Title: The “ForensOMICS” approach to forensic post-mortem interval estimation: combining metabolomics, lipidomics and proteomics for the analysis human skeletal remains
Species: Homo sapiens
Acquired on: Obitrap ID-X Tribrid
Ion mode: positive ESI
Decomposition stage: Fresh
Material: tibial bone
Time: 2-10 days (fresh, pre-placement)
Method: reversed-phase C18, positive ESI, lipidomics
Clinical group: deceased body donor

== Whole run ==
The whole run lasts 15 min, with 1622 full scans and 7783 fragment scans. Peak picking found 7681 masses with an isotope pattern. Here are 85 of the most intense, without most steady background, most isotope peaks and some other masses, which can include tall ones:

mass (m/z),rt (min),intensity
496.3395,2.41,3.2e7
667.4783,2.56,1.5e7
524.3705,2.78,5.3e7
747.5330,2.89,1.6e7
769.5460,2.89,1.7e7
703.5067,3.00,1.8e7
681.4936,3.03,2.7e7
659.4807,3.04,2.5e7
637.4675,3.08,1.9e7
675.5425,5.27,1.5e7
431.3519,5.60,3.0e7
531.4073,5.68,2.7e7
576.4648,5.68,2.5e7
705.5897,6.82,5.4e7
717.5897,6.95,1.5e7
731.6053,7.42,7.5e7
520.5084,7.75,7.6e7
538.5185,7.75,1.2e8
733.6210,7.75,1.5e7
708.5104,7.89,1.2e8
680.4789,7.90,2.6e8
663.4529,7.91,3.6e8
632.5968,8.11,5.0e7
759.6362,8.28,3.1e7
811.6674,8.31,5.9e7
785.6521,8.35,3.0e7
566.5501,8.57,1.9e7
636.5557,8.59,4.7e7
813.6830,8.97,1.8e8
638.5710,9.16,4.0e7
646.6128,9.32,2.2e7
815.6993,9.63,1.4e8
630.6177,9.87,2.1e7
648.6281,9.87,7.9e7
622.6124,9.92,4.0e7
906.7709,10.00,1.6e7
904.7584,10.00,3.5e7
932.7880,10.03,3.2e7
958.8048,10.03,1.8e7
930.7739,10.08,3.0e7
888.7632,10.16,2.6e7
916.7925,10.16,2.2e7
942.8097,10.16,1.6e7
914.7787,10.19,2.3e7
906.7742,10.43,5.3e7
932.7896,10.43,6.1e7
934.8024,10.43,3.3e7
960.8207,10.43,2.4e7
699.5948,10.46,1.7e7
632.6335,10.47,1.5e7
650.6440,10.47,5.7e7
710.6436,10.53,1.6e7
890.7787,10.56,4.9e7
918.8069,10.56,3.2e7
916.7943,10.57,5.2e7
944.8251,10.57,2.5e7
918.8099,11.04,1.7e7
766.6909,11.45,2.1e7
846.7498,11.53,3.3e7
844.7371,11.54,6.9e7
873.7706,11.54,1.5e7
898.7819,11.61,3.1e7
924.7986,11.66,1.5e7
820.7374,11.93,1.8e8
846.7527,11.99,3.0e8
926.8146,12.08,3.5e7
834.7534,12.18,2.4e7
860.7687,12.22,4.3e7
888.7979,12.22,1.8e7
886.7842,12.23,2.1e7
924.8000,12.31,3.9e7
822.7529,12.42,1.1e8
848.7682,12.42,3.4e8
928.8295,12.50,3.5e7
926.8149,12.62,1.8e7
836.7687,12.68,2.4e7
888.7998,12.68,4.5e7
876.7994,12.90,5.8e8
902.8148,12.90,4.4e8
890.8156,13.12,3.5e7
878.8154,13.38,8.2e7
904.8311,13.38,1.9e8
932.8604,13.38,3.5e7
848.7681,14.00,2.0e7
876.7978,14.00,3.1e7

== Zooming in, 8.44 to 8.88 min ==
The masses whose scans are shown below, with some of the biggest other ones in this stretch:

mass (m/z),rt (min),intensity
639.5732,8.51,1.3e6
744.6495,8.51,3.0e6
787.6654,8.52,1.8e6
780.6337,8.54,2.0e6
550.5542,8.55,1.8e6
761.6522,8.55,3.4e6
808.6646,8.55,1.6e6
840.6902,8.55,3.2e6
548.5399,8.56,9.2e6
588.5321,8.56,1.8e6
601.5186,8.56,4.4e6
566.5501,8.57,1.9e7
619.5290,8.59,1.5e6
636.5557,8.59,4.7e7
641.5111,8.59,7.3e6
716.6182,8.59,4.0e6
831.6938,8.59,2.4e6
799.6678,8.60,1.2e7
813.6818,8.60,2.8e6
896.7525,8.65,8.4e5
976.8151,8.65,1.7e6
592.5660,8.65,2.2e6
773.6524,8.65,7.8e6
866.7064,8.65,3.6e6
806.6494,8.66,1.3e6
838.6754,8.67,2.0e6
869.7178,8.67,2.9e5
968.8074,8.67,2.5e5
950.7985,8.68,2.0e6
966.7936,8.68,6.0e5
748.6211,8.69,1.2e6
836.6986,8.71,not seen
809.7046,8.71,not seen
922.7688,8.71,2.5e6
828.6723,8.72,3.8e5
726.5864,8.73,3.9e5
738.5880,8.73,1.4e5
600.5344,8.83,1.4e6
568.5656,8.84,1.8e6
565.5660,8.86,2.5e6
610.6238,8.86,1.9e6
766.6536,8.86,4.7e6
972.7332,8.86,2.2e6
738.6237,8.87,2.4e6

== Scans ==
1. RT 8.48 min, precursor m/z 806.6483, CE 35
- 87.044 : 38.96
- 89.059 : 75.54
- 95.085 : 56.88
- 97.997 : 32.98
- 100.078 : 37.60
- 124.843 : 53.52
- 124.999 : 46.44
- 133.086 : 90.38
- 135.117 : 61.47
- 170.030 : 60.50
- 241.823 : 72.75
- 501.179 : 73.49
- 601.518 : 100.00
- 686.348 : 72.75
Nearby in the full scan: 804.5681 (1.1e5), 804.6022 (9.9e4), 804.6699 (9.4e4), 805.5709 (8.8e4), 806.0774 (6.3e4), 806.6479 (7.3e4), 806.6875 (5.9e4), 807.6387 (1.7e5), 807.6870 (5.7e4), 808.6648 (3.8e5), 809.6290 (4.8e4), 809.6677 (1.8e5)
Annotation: Composition C48H88NO8+; not identified further. Likely class: Glycerolipids. This scan alone may not settle the call. The spectrum may be mixed.
Peak assignments: 601.518 C39H69O4+; 170.030 C3H8NO7+; 135.117 C10H15+; 95.085 C7H11+; 87.044 C4H7O2+

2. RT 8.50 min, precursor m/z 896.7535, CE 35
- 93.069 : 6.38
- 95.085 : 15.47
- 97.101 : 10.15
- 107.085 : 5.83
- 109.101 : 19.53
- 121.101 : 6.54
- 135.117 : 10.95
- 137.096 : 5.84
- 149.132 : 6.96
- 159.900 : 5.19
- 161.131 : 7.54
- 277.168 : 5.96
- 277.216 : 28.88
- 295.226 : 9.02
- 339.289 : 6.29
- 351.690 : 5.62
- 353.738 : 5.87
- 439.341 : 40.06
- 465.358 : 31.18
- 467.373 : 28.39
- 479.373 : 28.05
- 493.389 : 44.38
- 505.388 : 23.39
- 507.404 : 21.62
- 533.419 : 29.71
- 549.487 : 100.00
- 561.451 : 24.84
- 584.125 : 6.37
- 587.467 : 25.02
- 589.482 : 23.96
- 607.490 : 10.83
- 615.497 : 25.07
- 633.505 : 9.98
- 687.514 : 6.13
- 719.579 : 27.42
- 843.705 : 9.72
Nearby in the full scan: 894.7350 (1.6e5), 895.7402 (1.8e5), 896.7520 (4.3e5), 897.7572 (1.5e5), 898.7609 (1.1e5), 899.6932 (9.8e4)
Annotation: Fragments with one fitting formula: 161.131 C12H17+, 149.132 C11H17+, 137.096 C9H13O+, 135.117 C10H15+, 121.101 C9H13+, 109.101 C8H13+, 107.085 C8H11+, 97.101 C7H13+, 95.085 C7H11+, 93.069 C7H9+.

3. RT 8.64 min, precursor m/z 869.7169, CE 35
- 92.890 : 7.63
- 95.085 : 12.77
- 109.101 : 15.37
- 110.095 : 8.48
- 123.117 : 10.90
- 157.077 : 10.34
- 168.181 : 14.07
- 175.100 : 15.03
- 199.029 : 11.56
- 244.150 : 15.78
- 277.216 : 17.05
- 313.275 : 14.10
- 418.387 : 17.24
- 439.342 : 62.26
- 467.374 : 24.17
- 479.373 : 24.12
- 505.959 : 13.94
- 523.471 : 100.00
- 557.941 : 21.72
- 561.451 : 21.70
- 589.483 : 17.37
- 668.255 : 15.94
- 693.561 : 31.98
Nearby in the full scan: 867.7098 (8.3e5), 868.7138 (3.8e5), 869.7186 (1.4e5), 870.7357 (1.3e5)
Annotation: Fragments with one fitting formula: 123.117 C9H15+, 109.101 C8H13+, 95.085 C7H11+.

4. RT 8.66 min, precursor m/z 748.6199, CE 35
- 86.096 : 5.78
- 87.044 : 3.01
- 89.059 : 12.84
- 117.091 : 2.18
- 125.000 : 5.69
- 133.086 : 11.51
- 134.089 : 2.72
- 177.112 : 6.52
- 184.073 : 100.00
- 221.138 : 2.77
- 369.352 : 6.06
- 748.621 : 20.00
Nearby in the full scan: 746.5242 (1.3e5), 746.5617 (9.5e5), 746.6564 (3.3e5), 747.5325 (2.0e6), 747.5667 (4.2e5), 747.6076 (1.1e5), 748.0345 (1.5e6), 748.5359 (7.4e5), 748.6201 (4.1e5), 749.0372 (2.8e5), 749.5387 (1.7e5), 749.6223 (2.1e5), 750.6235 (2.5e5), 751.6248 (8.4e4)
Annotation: Likely formula C42H86NO7P ([M+H]+, ion C42H87NO7P+).
Peak assignments: 748.621 C42H87NO7P+ precursor; 184.073 C5H15NO4P+; 125.000 C2H6O4P+; 86.096 C5H12N+

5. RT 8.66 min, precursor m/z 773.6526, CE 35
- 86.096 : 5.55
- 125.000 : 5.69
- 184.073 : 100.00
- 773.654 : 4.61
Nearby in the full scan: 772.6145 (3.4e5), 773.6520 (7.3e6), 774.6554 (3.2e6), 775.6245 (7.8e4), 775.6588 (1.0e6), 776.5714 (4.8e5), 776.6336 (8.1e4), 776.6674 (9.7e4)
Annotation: Likely formula C44H89N2O6P ([M+H]+, ion C44H90N2O6P+). Likely class: Sphingolipids.
Peak assignments: 773.654 C44H90N2O6P+ precursor; 184.073 C5H15NO4P+; 125.000 C2H6O4P+; 86.096 C5H12N+

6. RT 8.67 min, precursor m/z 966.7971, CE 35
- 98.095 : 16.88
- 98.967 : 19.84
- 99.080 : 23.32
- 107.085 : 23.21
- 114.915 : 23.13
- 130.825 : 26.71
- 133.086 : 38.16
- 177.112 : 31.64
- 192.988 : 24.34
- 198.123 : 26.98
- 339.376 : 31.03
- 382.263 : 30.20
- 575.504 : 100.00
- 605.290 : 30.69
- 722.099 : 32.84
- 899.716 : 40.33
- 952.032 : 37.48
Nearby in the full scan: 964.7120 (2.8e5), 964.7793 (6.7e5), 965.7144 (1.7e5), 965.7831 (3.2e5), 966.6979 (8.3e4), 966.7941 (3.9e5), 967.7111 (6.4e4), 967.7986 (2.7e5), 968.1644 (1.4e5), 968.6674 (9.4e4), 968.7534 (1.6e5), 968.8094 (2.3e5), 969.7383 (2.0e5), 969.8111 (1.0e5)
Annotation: Fragments with one fitting formula: 107.085 C8H11+, 99.080 C6H11O+.

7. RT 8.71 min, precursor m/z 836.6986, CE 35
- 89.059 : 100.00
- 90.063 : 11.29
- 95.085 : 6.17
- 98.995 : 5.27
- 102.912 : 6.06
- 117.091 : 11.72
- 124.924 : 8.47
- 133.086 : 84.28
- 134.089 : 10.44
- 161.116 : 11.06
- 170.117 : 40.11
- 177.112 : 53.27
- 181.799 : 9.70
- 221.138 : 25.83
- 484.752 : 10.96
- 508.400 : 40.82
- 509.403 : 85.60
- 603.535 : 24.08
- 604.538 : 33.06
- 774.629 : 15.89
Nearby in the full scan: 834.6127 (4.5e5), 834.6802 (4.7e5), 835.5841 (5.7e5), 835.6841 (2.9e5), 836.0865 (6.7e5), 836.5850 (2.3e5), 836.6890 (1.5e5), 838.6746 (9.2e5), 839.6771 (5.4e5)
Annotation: Fragments with one fitting formula: 170.117 C9H16NO2+, 117.091 C6H13O2+, 95.085 C7H11+, 89.059 C4H9O2+. Commonly read as 89.059 (polyethylene glycol unit), though other structures fit.

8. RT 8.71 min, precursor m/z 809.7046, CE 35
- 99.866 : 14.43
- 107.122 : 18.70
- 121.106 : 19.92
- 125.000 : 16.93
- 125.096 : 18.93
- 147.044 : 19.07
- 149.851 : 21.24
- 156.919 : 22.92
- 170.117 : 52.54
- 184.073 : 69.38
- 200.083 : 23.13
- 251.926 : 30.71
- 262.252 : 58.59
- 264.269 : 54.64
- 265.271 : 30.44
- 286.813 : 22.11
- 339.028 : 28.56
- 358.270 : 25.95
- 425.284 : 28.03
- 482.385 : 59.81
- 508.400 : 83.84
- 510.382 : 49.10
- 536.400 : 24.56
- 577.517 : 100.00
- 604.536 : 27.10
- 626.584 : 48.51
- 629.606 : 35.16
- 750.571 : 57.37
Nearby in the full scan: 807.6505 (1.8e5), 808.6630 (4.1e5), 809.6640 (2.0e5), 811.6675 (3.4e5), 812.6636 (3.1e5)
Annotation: Fragments with one fitting formula: 170.117 C9H16NO2+, 125.096 C8H13O+.

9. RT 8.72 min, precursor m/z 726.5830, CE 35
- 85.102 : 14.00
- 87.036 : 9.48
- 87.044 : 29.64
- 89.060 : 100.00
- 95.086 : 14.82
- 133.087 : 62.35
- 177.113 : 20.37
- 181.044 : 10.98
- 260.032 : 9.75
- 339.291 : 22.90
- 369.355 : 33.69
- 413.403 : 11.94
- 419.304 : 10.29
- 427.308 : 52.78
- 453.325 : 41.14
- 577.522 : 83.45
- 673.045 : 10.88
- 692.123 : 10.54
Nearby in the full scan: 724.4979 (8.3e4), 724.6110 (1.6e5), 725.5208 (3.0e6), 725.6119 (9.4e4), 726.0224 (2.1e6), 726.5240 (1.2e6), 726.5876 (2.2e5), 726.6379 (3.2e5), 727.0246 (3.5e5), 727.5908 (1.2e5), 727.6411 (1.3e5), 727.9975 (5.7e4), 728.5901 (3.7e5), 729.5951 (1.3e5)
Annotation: Ion formula probably C42H80NO8+. This scan alone may not settle the call. The spectrum may be mixed.

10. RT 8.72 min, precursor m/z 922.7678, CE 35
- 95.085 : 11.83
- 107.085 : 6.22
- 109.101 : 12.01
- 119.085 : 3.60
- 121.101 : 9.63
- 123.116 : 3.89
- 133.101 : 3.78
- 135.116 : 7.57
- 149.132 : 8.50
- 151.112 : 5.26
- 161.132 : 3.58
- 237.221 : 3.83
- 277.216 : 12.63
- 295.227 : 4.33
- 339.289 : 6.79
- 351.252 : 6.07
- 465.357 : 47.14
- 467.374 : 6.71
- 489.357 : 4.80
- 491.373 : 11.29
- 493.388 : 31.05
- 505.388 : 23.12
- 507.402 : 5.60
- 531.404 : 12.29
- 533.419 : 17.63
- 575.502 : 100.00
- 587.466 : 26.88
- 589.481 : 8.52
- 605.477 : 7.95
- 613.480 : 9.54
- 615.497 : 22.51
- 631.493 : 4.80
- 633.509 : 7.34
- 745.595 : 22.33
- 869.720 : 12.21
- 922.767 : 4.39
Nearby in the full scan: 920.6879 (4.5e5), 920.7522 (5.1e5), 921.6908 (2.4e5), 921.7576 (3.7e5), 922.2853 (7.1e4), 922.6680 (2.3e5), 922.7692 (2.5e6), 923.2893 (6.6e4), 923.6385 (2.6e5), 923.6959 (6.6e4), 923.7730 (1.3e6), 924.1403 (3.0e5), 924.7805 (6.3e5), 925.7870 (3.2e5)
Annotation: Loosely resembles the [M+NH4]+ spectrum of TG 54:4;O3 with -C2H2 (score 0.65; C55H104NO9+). Fragments with one fitting formula: 151.112 C10H15O+, 149.132 C11H17+, 135.116 C10H15+, 121.101 C9H13+, 109.101 C8H13+, 107.085 C8H11+, 95.085 C7H11+.

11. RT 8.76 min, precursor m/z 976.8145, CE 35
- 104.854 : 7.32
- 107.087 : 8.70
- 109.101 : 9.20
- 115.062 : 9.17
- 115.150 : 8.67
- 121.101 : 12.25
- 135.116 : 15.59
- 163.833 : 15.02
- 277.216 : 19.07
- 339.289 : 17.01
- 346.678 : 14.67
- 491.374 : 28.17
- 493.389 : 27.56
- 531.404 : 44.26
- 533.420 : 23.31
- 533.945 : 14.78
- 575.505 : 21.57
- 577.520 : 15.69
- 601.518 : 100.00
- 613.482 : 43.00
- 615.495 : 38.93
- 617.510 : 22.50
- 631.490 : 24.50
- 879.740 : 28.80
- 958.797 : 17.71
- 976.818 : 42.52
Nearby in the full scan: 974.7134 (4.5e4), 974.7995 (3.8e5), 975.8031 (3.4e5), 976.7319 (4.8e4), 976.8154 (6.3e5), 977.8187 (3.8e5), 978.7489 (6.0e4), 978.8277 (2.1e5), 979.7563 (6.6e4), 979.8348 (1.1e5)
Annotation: Ion formula probably C59H110NO9+.
Peak assignments: 976.818 C59H110NO9+ precursor; 879.740 C57H99O6+; 631.490 C39H67O6+; 617.510 C39H69O5+; 615.495 C39H67O5+; 601.518 C39H69O4+; 493.389 C30H53O5+; 491.374 C33H49NO2+•; 339.289 C21H39O3+; 277.216 C18H29O2+; 135.116 C10H15+; 121.101 C9H13+; 109.101 C8H13+

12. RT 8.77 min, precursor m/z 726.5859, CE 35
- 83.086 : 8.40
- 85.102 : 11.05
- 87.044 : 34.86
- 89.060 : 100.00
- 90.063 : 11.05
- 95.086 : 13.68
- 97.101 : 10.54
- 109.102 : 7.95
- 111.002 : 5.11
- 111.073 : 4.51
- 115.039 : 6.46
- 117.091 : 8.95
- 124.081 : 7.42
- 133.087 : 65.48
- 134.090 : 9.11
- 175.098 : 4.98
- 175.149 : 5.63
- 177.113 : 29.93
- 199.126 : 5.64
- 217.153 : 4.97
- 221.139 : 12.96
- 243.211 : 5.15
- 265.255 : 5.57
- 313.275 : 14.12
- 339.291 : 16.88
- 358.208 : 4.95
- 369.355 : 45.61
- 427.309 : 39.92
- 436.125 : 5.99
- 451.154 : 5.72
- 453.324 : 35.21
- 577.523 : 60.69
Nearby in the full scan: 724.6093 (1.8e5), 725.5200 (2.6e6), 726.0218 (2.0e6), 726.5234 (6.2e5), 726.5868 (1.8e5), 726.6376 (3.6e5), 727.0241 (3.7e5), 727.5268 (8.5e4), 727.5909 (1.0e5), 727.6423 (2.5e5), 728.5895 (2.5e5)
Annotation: Composition C42H80NO8+; not identified further. This scan alone may not settle the call. The spectrum may be mixed.

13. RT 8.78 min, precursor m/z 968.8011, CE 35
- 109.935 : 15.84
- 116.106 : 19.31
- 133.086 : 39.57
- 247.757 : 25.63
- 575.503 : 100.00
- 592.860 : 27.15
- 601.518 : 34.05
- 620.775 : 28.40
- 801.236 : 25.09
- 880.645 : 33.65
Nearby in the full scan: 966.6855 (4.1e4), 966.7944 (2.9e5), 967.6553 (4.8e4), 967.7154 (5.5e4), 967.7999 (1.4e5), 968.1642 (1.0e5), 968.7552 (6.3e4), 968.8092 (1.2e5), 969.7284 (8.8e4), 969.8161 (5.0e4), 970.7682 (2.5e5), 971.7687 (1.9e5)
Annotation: Fragments with one fitting formula: 116.106 C6H14NO+. The spectrum may be mixed.

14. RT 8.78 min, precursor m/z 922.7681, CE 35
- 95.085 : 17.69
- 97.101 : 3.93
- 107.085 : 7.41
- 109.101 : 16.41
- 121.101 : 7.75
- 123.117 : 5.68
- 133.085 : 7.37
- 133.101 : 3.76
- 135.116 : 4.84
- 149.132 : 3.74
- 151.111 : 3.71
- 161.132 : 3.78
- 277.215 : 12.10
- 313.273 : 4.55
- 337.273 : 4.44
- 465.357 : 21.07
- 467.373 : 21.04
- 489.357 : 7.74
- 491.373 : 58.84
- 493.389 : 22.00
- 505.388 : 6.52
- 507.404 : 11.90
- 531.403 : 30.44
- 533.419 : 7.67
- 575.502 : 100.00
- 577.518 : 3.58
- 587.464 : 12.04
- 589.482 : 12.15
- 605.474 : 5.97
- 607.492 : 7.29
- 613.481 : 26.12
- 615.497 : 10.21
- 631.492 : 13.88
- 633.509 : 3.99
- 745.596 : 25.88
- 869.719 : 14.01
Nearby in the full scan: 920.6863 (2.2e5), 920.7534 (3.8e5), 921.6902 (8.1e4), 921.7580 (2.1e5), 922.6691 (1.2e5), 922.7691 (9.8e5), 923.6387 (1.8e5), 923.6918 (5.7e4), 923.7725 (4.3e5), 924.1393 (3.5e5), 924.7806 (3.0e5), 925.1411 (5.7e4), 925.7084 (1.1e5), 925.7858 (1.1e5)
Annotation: Ion formula probably C55H104NO9+.
Peak assignments: 869.719 C55H97O7+ (2 H2O + NH3 lost); 607.492 C37H67O6+; 605.474 C37H65O6+; 589.482 C37H65O5+; 575.502 C37H67O4+; 533.419 C33H57O5+; 507.404 C31H55O5+; 505.388 C31H53O5+; 493.389 C30H53O5+; 491.373 C30H51O5+; 489.357 C30H49O5+; 467.373 C28H51O5+; 465.357 C28H49O5+; 337.273 C21H37O3+; 313.273 C19H37O3+; 277.215 C18H29O2+; 135.116 C10H15+; 123.117 C9H15+; 121.101 C9H13+; 109.101 C8H13+; 107.085 C8H11+; 95.085 C7H11+

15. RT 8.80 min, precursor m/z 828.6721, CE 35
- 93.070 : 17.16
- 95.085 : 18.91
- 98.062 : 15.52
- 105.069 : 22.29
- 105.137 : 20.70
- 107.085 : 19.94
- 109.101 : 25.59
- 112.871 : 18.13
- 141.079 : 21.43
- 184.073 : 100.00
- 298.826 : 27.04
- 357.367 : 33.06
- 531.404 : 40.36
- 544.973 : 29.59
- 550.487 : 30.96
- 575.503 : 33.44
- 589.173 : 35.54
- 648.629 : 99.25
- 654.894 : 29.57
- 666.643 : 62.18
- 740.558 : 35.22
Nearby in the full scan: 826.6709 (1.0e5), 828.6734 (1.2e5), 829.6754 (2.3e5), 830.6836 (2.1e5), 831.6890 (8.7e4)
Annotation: Fragments with one fitting formula: 109.101 C8H13+, 107.085 C8H11+, 105.069 C8H9+, 95.085 C7H11+, 93.070 C7H9+.

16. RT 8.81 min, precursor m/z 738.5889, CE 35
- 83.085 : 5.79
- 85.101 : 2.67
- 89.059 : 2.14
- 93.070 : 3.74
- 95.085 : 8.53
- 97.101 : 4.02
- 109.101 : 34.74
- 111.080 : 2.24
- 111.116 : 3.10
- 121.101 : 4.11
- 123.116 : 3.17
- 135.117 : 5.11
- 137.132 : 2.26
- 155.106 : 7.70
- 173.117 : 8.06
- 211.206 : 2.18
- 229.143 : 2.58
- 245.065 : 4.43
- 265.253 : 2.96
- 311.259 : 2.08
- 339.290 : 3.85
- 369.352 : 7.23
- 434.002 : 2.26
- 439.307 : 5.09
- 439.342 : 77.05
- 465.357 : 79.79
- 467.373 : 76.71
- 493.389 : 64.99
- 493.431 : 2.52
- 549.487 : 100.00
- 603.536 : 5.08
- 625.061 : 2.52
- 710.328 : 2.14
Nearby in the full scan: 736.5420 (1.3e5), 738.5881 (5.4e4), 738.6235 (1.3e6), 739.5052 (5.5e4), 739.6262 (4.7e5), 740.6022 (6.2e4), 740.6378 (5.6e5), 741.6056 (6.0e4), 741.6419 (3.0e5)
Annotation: Ion formula probably C43H80NO8+. The spectrum may be mixed.
Peak assignments: 549.487 C35H65O4+; 493.389 C30H53O5+; 467.373 C28H51O5+; 465.357 C28H49O5+; 439.342 C26H47O5+; 369.352 C27H45+; 245.065 C10H13O7+; 173.117 C9H17O3+; 155.106 C9H15O2+; 135.117 C10H15+; 121.101 C9H13+; 109.101 C8H13+; 97.101 C7H13+; 95.085 C7H11+; 83.085 C6H11+

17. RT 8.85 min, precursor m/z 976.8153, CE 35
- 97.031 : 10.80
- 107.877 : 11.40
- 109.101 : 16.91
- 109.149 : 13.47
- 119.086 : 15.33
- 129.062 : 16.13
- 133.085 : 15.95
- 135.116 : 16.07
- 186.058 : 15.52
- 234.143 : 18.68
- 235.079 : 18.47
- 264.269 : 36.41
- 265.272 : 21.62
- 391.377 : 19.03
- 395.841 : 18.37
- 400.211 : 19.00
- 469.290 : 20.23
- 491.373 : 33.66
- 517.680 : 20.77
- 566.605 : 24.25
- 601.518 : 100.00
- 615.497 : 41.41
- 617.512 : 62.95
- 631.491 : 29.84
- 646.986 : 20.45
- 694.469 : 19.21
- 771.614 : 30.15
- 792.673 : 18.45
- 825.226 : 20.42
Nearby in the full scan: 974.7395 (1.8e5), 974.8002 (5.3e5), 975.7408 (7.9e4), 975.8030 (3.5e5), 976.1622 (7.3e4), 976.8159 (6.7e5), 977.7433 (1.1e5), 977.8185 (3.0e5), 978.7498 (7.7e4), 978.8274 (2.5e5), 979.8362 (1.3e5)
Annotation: Fragments with one fitting formula: 135.116 C10H15+, 119.086 C9H11+, 109.101 C8H13+.

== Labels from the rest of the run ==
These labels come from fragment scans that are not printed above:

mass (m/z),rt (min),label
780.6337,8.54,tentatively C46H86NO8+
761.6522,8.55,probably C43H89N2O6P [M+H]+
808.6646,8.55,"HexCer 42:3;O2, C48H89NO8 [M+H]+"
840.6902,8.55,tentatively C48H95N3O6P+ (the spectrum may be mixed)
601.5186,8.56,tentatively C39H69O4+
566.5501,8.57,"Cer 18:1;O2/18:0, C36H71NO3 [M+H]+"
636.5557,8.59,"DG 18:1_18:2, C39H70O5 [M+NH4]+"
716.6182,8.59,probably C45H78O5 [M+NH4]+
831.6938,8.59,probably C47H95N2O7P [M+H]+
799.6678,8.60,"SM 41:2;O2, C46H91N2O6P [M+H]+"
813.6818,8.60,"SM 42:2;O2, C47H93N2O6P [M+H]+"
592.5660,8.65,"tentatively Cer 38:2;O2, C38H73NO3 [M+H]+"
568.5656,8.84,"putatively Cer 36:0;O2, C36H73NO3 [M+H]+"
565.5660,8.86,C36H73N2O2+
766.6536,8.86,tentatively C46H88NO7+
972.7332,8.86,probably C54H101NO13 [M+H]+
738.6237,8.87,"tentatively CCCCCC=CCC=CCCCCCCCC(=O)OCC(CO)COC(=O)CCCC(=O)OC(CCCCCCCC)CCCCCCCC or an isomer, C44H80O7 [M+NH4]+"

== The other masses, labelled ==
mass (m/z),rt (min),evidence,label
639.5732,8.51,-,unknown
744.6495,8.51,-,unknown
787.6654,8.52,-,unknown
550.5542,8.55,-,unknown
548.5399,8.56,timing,probably [M+H-H2O]+ of the molecule that gives 566.5501 (Cer 18:1;O2/18:0)
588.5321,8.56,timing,probably [M+Na]+ of the molecule that gives 566.5501 (Cer 18:1;O2/18:0)
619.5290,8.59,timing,probably [M+H]+ of the molecule that gives 636.5557 (DG 18:1_18:2)
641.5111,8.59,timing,probably [M+Na]+ of the molecule that gives 636.5557 (DG 18:1_18:2)
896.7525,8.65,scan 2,unknown
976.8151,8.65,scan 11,tentatively C59H110NO9+
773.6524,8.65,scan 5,probably C44H89N2O6P [M+H]+
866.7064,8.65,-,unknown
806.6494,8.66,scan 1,probably C48H88NO8+ (the spectrum may be mixed)
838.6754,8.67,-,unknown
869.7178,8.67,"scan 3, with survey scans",probably an isotope peak of 866.7064
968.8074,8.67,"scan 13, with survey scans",probably an isotope peak of 966.7936
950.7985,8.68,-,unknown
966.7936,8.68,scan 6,unknown
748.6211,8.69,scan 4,probably C42H86NO7P [M+H]+
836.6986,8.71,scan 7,unknown
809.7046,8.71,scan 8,unknown
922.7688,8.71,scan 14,tentatively C55H104NO9+
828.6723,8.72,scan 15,unknown
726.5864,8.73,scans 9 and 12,tentatively C42H80NO8+ (the spectrum may be mixed)
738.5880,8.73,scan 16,tentatively C43H80NO8+ (the spectrum may be mixed)
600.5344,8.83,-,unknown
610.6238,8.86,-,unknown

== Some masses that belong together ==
- At 8.57 min, 3 masses probably come from one molecule, Cer 18:1;O2/18:0 (C36H71NO3): 566.5501 [M+H]+, 588.5321 [M+Na]+ and 548.5399 [M+H-H2O]+.
- At 8.59 min, 3 masses probably come from one molecule, DG 18:1_18:2 (C39H70O5): 636.5557 [M+NH4]+, 619.5290 [M+H]+ and 641.5111 [M+Na]+.